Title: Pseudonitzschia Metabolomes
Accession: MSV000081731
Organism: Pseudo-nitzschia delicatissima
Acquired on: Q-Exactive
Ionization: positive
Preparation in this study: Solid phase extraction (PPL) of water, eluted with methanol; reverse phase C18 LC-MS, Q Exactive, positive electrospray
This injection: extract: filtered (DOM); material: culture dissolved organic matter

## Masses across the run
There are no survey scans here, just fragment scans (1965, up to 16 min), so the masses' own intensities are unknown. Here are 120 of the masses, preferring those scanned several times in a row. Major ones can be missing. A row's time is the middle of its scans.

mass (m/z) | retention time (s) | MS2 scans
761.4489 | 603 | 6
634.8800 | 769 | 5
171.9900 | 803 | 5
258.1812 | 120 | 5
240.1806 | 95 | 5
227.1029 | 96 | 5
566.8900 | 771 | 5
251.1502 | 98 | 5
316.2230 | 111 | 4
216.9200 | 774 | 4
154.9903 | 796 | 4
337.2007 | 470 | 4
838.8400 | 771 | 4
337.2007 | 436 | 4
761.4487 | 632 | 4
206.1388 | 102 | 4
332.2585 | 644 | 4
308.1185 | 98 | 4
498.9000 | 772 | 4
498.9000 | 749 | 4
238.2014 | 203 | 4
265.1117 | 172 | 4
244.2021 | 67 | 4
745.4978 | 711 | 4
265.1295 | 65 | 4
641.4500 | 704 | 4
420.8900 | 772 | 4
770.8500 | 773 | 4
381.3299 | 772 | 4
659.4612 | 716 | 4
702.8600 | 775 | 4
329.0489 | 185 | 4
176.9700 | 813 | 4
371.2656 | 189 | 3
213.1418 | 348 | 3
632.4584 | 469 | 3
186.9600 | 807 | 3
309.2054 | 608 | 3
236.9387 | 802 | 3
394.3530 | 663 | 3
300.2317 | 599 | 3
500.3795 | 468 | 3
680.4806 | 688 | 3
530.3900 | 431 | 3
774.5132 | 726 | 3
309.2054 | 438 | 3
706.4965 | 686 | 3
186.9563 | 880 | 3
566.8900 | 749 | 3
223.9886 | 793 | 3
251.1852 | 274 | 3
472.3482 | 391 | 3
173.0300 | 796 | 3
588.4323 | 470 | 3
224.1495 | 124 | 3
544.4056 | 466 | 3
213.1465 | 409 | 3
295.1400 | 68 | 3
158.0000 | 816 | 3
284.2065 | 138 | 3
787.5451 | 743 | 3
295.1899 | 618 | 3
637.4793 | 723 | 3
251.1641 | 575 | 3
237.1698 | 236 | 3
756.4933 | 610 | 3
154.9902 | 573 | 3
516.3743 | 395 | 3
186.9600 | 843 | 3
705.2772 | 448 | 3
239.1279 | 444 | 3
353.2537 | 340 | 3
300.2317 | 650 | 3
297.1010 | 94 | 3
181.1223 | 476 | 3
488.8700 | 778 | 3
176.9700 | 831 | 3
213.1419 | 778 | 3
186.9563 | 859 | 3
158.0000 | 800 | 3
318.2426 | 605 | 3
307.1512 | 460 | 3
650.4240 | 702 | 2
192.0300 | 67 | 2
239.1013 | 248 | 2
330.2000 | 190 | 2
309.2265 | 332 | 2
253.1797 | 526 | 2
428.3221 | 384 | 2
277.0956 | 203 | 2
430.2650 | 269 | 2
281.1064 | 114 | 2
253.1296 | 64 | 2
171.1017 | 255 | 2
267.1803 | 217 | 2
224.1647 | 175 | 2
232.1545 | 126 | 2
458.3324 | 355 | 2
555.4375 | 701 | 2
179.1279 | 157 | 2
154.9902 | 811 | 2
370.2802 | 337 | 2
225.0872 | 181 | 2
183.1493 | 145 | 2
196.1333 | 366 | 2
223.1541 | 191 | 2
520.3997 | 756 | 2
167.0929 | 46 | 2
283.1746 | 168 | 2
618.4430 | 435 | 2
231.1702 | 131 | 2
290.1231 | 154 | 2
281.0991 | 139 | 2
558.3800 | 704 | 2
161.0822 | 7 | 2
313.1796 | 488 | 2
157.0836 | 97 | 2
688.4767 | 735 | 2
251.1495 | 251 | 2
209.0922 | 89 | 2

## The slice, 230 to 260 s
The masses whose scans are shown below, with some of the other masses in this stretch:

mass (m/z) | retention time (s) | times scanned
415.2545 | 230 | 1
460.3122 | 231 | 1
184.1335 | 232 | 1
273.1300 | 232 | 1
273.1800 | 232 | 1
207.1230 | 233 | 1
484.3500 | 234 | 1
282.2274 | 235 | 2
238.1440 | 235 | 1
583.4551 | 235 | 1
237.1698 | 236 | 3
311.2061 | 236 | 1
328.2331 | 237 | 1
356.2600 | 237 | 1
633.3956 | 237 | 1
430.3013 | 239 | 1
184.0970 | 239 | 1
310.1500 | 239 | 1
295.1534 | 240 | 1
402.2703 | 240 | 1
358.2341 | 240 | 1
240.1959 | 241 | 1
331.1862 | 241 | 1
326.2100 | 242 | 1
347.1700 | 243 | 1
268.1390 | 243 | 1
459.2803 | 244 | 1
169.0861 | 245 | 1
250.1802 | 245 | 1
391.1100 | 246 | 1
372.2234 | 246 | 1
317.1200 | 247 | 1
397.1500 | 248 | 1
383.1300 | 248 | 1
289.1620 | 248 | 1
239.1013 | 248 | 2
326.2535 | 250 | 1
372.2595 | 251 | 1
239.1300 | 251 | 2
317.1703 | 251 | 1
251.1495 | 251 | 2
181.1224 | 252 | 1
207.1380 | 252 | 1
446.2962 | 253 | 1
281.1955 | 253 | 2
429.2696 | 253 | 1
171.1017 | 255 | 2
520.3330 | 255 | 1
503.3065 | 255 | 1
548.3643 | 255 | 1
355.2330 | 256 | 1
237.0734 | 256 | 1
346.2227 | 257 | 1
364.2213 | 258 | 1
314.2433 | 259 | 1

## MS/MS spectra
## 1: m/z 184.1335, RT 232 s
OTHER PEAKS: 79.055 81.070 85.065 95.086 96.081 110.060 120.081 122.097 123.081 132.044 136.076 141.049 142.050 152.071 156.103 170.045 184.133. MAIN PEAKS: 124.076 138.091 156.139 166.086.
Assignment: Composition C10H18NO2+; not identified further.
Peak assignments:
- 85.065 C5H9O+ (C5H9NO lost)
- 96.081 C6H10N+ (C4H8O2 lost)
- 110.060 C6H8NO+ (C4H10O lost)
- 122.097 C8H12N+ (C2H6O2 lost)
- 124.076 C7H10NO+ (C3H8O lost)
- 136.076 C8H10NO+
- 138.091 C8H12NO+ (C2H6O lost)
- 156.139 C9H18NO+ (CO lost)
- 184.133 C10H18NO2+ (precursor)

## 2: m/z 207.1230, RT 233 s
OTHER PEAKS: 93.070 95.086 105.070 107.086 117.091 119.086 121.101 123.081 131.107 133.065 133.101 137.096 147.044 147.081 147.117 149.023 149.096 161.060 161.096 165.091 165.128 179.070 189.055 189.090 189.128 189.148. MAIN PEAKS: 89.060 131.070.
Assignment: Ion C9H19O5+, likely [M+H]+ of C9H18O5; structure open.
Peak assignments:
- 89.060 C4H9O2+ (C5H10O3 lost)
- 93.070 C7H9+
- 95.086 C7H11+
- 105.070 C8H9+
- 107.086 C8H11+
- 117.091 C6H13O2+ (C3H6O3 lost)
- 123.081 C8H11O+
- 131.070 C6H11O3+ (C3H8O2 lost)
- 131.107 C7H15O2+ (C2H4O3 lost)

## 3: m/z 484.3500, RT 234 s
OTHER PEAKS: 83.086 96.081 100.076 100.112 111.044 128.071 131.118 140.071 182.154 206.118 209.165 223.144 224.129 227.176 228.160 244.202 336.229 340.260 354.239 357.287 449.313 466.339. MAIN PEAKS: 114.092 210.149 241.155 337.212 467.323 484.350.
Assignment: Ion C24H46N5O5+, likely [M+H]+ of C24H45N5O5; structure open.
Peak assignments:
- 96.081 C6H10N+
- 100.076 C5H10NO+
- 100.112 C6H14N+
- 111.044 C6H7O2+
- 114.092 C6H12NO+
- 128.071 C6H10NO2+
- 140.071 C7H10NO2+
- 182.154 C11H20NO+
- 206.118 C12H16NO2+
- 209.165 C12H21N2O+
- 210.149 C12H20NO2+
- 224.129 C12H18NO3+
- 227.176 C12H23N2O2+
- 228.160 C12H22NO3+
- 241.155 C12H21N2O3+
- 244.202 C12H26N3O2+
- 336.229 C18H30N3O3+ (C6H16N2O2 lost)
- 337.212 C18H29N2O4+ (C6H17N3O lost)
- 340.260 C18H34N3O3+ (C6H12N2O2 lost)
- 354.239 C18H32N3O4+ (C6H14N2O lost)
- 357.287 C18H37N4O3+ (C6H9NO2 lost)
- 449.313 C24H41N4O4+ (H2O + NH3 lost)
- 466.339 C24H44N5O4+ (H2O lost)
- 467.323 C24H43N4O5+ (NH3 lost)
- 484.350 C24H46N5O5+ (precursor)

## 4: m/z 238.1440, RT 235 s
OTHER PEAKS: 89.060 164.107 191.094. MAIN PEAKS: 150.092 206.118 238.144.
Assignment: Composition C13H20NO3+; not identified further.
Peak assignments:
- 150.092 C9H12NO+ (C4H8O2 lost)
- 206.118 C12H16NO2+ (CH4O lost)
- 238.144 C13H20NO3+ (precursor)

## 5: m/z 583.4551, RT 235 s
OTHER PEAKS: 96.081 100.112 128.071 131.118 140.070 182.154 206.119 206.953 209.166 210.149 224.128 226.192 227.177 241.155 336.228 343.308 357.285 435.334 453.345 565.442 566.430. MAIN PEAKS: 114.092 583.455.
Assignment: Ion C30H59N6O5+, likely [M+H]+ of C30H58N6O5; structure open. Likely class: Carboxylic acids and derivatives.
Peak assignments:
- 100.112 C6H14N+
- 114.092 C6H12NO+
- 128.071 C6H10NO2+
- 131.118 C6H15N2O+
- 140.070 C7H10NO2+
- 182.154 C11H20NO+
- 209.166 C12H21N2O+
- 210.149 C12H20NO2+
- 224.128 C12H18NO3+
- 226.192 C12H24N3O+
- 227.177 C12H23N2O2+
- 241.155 C12H21N2O3+
- 336.228 C18H30N3O3+
- 357.285 C18H37N4O3+
- 435.334 C24H43N4O3+ (C6H16N2O2 lost)
- 583.455 C30H59N6O5+ (precursor)

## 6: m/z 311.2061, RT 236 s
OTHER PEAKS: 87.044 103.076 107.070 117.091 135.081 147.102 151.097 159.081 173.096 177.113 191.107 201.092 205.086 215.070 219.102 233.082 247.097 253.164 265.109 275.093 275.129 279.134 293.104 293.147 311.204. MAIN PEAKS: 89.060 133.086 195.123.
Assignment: Ion C14H31O7+, likely [M+H]+ of C14H30O7; structure open.
Peak assignments:
- 89.060 C4H9O2+
- 103.076 C5H11O2+
- 107.070 C4H11O3+
- 133.086 C6H13O3+ (C8H18O4 lost)
- 147.102 C7H15O3+ (C7H16O4 lost)
- 151.097 C6H15O4+ (C8H16O3 lost)
- 177.113 C8H17O4+ (C6H14O3 lost)
- 195.123 C8H19O5+ (C6H12O2 lost)
- 253.164 C11H25O6+ (C3H6O lost)
- 311.204 C14H31O7+ (precursor)

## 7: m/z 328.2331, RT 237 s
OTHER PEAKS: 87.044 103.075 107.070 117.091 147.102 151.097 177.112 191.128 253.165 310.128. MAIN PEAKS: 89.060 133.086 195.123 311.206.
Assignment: Elutes with scan 6, and together they fit one molecule, C14H30O7, as [M+H]+ there and [M+NH4]+ here. So this ion is probably C14H34NO7+.
Peak assignments:
- 89.060 C4H9O2+
- 103.075 C5H11O2+
- 107.070 C4H11O3+
- 117.091 C6H13O2+
- 133.086 C6H13O3+
- 147.102 C7H15O3+
- 151.097 C6H15O4+ (C8H19NO3 lost)
- 177.112 C8H17O4+
- 195.123 C8H19O5+ (C6H15NO2 lost)
- 253.165 C11H25O6+ (C3H9NO lost)
- 311.206 C14H31O7+ (NH3 lost)
Chance of each structure for C14H30O7 [M+NH4]+:
- OCCCOCCOCCOCCOCCOCCCO: 0.10
- OCCCOCCCOCCOCCOCCOCCO (in silico): 0.05
- CC(O)COC(C)COCCOCCOCCOCCO (in silico): 0.04
- something else: 0.81

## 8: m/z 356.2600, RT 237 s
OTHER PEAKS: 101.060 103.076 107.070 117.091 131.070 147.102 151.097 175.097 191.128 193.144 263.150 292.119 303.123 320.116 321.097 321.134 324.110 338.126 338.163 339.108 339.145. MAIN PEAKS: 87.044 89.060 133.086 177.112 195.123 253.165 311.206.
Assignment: Fragments with one fitting formula: 151.097 C6H15O4+, 147.102 C7H15O3+, 133.086 C6H13O3+, 117.091 C6H13O2+, 107.070 C4H11O3+, 103.076 C5H11O2+, 101.060 C5H9O2+, 89.060 C4H9O2+, 87.044 C4H7O2+. No confident formula. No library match.

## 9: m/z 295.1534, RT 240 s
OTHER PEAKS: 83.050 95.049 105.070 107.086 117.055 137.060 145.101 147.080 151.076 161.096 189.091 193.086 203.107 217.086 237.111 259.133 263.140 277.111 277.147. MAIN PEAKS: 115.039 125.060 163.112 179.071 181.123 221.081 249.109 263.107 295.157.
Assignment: Losses from the precursor: 2 H2O to 259.133, C5H8O4 to 163.112. Fragments with one fitting formula: 163.112 C11H15O+, 145.101 C11H13+, 125.060 C7H9O2+, 117.055 C5H9O3+, 115.039 C5H7O3+, 107.086 C8H11+, 105.070 C8H9+, 95.049 C6H7O+, 83.050 C5H7O+. Candidate ion formulas, none certain: C16H23O5+ 0.21. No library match.

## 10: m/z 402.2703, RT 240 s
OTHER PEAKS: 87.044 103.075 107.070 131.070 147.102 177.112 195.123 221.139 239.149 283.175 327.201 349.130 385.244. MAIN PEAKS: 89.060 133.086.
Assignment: Ion C17H40NO9+, likely [M+NH4]+ of C17H36O9; structure open. Likely class: Organooxygen compounds.
Peak assignments:
- 87.044 C4H7O2+
- 89.060 C4H9O2+
- 103.075 C5H11O2+
- 133.086 C6H13O3+
- 177.112 C8H17O4+
- 283.175 C12H27O7+ (C5H13NO2 lost)
- 327.201 C14H31O8+ (C3H9NO lost)
- 385.244 C17H37O9+ (NH3 lost)

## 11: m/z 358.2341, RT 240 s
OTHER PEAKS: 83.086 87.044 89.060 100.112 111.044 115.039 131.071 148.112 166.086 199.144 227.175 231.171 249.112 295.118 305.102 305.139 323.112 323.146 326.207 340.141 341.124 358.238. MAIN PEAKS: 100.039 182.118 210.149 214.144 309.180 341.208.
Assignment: Ion C17H32N3O5+, likely [M+H]+ of C17H31N3O5; structure open.
Peak assignments:
- 83.086 C6H11+
- 87.044 C4H7O2+
- 100.039 C4H6NO2+
- 100.112 C6H14N+
- 111.044 C6H7O2+
- 115.039 C5H7O3+
- 131.071 C6H11O3+
- 148.112 C10H14N+
- 166.086 C9H12NO2+ (C8H20N2O3 lost)
- 182.118 C10H16NO2+ (C7H16N2O3 lost)
- 199.144 C10H19N2O2+ (C7H13NO3 lost)
- 210.149 C12H20NO2+ (C5H12N2O3 lost)
- 214.144 C11H20NO3+ (C6H12N2O2 lost)
- 231.171 C11H23N2O3+ (C6H9NO2 lost)
- 326.207 C16H28N3O4+ (CH4O lost)
- 341.208 C17H29N2O5+ (NH3 lost)
- 358.238 C17H32N3O5+ (precursor)

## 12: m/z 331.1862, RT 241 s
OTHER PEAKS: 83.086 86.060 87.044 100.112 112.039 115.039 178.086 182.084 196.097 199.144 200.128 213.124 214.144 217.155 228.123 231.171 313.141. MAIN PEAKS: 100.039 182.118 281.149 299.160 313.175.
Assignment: Ion C15H27N2O6+, likely [M+H]+ of C15H26N2O6; structure open.
Peak assignments:
- 83.086 C6H11+
- 100.039 C4H6NO2+
- 100.112 C6H14N+
- 115.039 C5H7O3+
- 182.118 C10H16NO2+ (C5H11NO4 lost)
- 199.144 C10H19N2O2+ (C5H8O4 lost)
- 200.128 C10H18NO3+ (C5H9NO3 lost)
- 214.144 C11H20NO3+ (C4H7NO3 lost)
- 231.171 C11H23N2O3+ (C4H4O3 lost)
- 281.149 C14H21N2O4+
- 299.160 C14H23N2O5+ (CH4O lost)
- 313.175 C15H25N2O5+ (H2O lost)

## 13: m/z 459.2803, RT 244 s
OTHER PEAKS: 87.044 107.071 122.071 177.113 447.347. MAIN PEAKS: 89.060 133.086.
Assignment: Composition C20H43O11+; not identified further. Likely class: Organooxygen compounds.
Peak assignments:
- 87.044 C4H7O2+
- 89.060 C4H9O2+
- 107.071 C4H11O3+
- 133.086 C6H13O3+
- 177.113 C8H17O4+

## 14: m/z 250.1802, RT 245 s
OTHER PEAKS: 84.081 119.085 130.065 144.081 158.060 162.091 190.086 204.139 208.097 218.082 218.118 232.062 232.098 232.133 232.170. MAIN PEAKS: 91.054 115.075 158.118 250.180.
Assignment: Ion C15H24NO2+, likely [M]+ of C15H24NO2; structure open.
Peak assignments:
- 91.054 C7H7+ (C8H17NO2 lost)
- 115.075 C6H11O2+ (C9H13N lost)
- 119.085 C9H11+ (C6H13NO2 lost)
- 130.065 C9H8N+
- 158.118 C8H16NO2+ (C7H8 lost)
- 162.091 C10H12NO+ (C5H12O lost)
- 204.139 C13H18NO+ (C2H6O lost)
- 232.170 C15H22NO+ (H2O lost)
- 250.180 C15H24NO2+ (precursor)
Chance of each structure for C15H24NO2 [M]+:
- COC(=O)CCCC[N+](C)(C)Cc1ccccc1 (in silico): 0.08
- C[N+](C)(CCCCCC(=O)O)Cc1ccccc1 (in silico): 0.03
- benzyl-dimethyl-(3-propanoyloxypropyl)azanium, CCC(=O)OCCC[N+](C)(C)Cc1ccccc1: 0.03
- something else: 0.86

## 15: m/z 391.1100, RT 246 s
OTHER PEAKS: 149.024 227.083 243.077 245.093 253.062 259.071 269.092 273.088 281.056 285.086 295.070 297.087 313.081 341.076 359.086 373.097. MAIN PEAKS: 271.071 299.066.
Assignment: Level 4: C20H17F3N2OS | [M+H]+.
Peak assignments:
- 149.024 C6H7F2S+
- 271.071 C12H13F2N2OS+ (C8H5F lost)
- 299.066 C16H12FN2OS+ (C4H6F2 lost)
- 313.081 C17H14FN2OS+ (C3H4F2 lost)

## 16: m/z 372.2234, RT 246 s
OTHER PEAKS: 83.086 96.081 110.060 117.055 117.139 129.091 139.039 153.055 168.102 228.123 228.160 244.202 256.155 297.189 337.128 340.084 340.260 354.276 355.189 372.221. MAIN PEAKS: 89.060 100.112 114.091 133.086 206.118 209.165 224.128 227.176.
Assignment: Composition C15H34NO9+; not identified further.
Peak assignments:
- 83.086 C6H11+
- 89.060 C4H9O2+
- 117.055 C5H9O3+
- 129.091 C7H13O2+
- 133.086 C6H13O3+
- 139.039 C7H7O3+
- 153.055 C8H9O3+
- 168.102 C9H14NO2+
- 224.128 C12H18NO3+
- 228.160 C12H22NO3+
- 256.155 C13H22NO4+
- 372.221 C15H34NO9+ (precursor)

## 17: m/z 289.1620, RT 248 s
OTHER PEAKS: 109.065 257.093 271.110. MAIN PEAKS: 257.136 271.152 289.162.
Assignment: Tentatively 2,5,8,11,14,17-Hexaoxaoctadecane, COCCOCCOCCOCCOCCOC or a related isomer (C12H26O6, [M+Na]+). Another ion of the same compound would help confirm this.
Peak assignments:
- 257.136 C11H22NaO5+ (CH4O lost)
- 271.152 C12H24NaO5+ (H2O lost)
- 289.162 C12H26NaO6+ (precursor)

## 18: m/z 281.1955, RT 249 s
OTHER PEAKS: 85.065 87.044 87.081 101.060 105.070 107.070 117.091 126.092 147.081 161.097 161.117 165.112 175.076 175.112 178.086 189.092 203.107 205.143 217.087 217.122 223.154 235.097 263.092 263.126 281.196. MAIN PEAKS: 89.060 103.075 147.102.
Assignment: Ion C13H29O6+, likely [M+H]+ of C13H28O6; structure open. Likely class: Organooxygen compounds.
Peak assignments:
- 87.044 C4H7O2+
- 89.060 C4H9O2+ (C9H20O4 lost)
- 101.060 C5H9O2+
- 103.075 C5H11O2+ (C8H18O4 lost)
- 107.070 C4H11O3+ (C9H18O3 lost)
- 117.091 C6H13O2+ (C7H16O4 lost)
- 147.102 C7H15O3+ (C6H14O3 lost)
- 161.117 C8H17O3+ (C5H12O3 lost)
- 165.112 C7H17O4+ (C6H12O2 lost)
- 223.154 C10H23O5+ (C3H6O lost)
- 281.196 C13H29O6+ (precursor)

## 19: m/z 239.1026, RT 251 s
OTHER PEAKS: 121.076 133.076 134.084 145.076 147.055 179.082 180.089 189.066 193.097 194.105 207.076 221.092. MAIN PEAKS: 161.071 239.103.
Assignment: Ion C11H15N2O4+, likely [M+H]+ of C11H14N2O4; structure open.
Peak assignments:
- 133.076 C8H9N2+ (C3H6O4 lost)
- 145.076 C9H9N2+ (C2H6O4 lost)
- 147.055 C8H7N2O+ (C3H8O3 lost)
- 161.071 C9H9N2O+ (C2H6O3 lost)
- 179.082 C9H11N2O2+ (C2H4O2 lost)
- 180.089 C9H12N2O2+•
- 189.066 C10H9N2O2+
- 193.097 C10H13N2O2+ (CH2O2 lost)
- 207.076 C10H11N2O3+ (CH4O lost)
- 221.092 C11H13N2O3+ (H2O lost)
- 239.103 C11H15N2O4+ (precursor)
Chance of each structure for C11H14N2O4 [M+H]+:
- 3-[5-(3-methoxy-3-oxopropyl)pyrazin-2-yl]propanoic acid, COC(=O)CCc1cnc(CCC(=O)O)cn1: 0.17
- something else: 0.83

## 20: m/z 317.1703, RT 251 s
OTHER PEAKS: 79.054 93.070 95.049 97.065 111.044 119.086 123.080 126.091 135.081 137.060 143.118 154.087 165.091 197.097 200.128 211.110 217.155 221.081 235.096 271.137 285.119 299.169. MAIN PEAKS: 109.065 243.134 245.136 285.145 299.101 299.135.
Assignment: Best ion formula, uncertain: C14H25N2O6+. This scan alone may not settle the call.

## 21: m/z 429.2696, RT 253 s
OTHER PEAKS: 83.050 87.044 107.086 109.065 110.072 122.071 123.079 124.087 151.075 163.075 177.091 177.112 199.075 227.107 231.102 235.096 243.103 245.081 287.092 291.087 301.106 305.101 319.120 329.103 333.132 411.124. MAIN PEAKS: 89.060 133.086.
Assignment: Ion C19H41O10+, likely [M+H]+ of C19H40O10; structure open.
Peak assignments:
- 87.044 C4H7O2+
- 89.060 C4H9O2+
- 133.086 C6H13O3+
- 177.112 C8H17O4+
- 231.102 C14H15O3+
Chance of each structure for C19H40O10 [M+H]+:
- CC(O)COCCOCCOCCOCCOCCOCCOCCOCCO: 0.13
- CC(CO)OCCOCCOCCOCCOCCOCCOCCOCCO (in silico): 0.06
- OCCCOCCOCCOCCOCCOCCOCCOCCOCCO (in silico): 0.04
- nonaethylene glycol monomethyl ether, COCCOCCOCCOCCOCCOCCOCCOCCOCCO: 0.04
- something else: 0.73

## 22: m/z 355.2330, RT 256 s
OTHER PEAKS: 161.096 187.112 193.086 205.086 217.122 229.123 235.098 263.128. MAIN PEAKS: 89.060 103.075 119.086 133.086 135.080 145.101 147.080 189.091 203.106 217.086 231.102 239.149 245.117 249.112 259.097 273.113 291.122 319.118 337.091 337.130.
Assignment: Ion C16H35O8+, likely [M+H]+ of C16H34O8; structure open.

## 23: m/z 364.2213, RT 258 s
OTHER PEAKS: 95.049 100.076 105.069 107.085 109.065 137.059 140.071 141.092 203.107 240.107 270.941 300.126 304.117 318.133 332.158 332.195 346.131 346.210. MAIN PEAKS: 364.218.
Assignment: Losses from the precursor: H2O to 346.210, CH4O to 332.195. Fragments with one fitting formula: 141.092 C8H13O2+, 109.065 C7H9O+, 105.069 C8H9+, 100.076 C5H10NO+, 95.049 C6H7O+. No confident formula. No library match.

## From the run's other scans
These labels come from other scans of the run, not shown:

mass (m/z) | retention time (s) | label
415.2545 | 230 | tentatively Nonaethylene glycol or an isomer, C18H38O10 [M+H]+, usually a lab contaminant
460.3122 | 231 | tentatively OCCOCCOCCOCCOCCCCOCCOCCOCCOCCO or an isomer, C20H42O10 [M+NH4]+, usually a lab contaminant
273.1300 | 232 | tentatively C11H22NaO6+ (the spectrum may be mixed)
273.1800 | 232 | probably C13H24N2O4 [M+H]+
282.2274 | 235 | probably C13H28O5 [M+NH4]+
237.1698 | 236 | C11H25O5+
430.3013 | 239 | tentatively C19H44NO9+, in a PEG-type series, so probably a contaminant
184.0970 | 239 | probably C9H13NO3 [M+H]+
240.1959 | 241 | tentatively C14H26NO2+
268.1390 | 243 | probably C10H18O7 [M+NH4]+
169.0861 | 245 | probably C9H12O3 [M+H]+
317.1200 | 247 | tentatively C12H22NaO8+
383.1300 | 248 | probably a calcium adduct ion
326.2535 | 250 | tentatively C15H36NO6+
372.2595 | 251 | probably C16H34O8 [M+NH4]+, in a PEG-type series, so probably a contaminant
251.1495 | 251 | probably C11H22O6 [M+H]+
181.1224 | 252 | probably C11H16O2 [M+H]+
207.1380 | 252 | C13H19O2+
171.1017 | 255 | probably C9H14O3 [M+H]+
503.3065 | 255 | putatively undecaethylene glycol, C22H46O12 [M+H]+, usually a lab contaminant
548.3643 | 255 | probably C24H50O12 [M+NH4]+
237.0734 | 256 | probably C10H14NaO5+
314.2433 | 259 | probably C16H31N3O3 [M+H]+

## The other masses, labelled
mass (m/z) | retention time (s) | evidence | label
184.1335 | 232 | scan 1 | C10H18NO2+
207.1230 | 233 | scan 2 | probably C9H18O5 [M+H]+
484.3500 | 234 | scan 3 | probably C24H45N5O5 [M+H]+
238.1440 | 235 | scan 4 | C13H20NO3+
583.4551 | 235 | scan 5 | probably C30H58N6O5 [M+H]+
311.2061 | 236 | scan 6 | probably C14H30O7 [M+H]+
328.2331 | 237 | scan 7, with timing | probably [M+NH4]+ of the molecule that gives 311.2061 (C14H30O7)
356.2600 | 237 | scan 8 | unlabelled
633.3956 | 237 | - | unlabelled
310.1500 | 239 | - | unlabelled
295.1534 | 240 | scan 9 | unlabelled
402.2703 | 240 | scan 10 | probably C17H36O9 [M+NH4]+, in a PEG-type series, so probably a contaminant
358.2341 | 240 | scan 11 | probably C17H31N3O5 [M+H]+
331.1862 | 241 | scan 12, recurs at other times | probably C15H26N2O6 [M+H]+ (perhaps background, or a peak's tail)
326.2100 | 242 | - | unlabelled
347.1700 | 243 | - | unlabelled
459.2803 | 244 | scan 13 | C20H43O11+, in a PEG-type series, so probably a contaminant
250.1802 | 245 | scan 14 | probably C15H24NO2 [M]+
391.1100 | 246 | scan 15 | probably C20H17F3N2OS [M+H]+
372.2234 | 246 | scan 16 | C15H34NO9+, in a PEG-type series, so probably a contaminant
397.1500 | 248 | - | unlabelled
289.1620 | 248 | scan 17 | tentatively 2,5,8,11,14,17-Hexaoxaoctadecane or an isomer, C12H26O6 [M+Na]+, usually a lab contaminant
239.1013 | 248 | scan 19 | probably C11H14N2O4 [M+H]+
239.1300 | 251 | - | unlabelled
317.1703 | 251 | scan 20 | tentatively C14H25N2O6+
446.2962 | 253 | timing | probably [M+NH4]+ of the molecule that gives 429.2696 (C19H40O10)
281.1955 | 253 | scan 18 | probably C13H28O6 [M+H]+
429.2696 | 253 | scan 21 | probably C19H40O10 [M+H]+
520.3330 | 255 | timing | probably [M+NH4]+ of the molecule that gives 503.3065 (putatively undecaethylene glycol), usually a lab contaminant
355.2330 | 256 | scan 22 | probably C16H34O8 [M+H]+
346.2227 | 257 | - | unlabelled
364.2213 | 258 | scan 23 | unlabelled

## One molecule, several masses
- At 236 s, 2 masses probably come from one molecule, C14H30O7: 311.2061 [M+H]+ and 328.2331 [M+NH4]+.
- At 253 s, 2 masses probably come from one molecule, C19H40O10: 429.2696 [M+H]+ and 446.2962 [M+NH4]+.
- At 255 s, 2 masses probably come from one molecule, putatively undecaethylene glycol (C22H46O12), usually a lab contaminant: 503.3065 [M+H]+ and 520.3330 [M+NH4]+.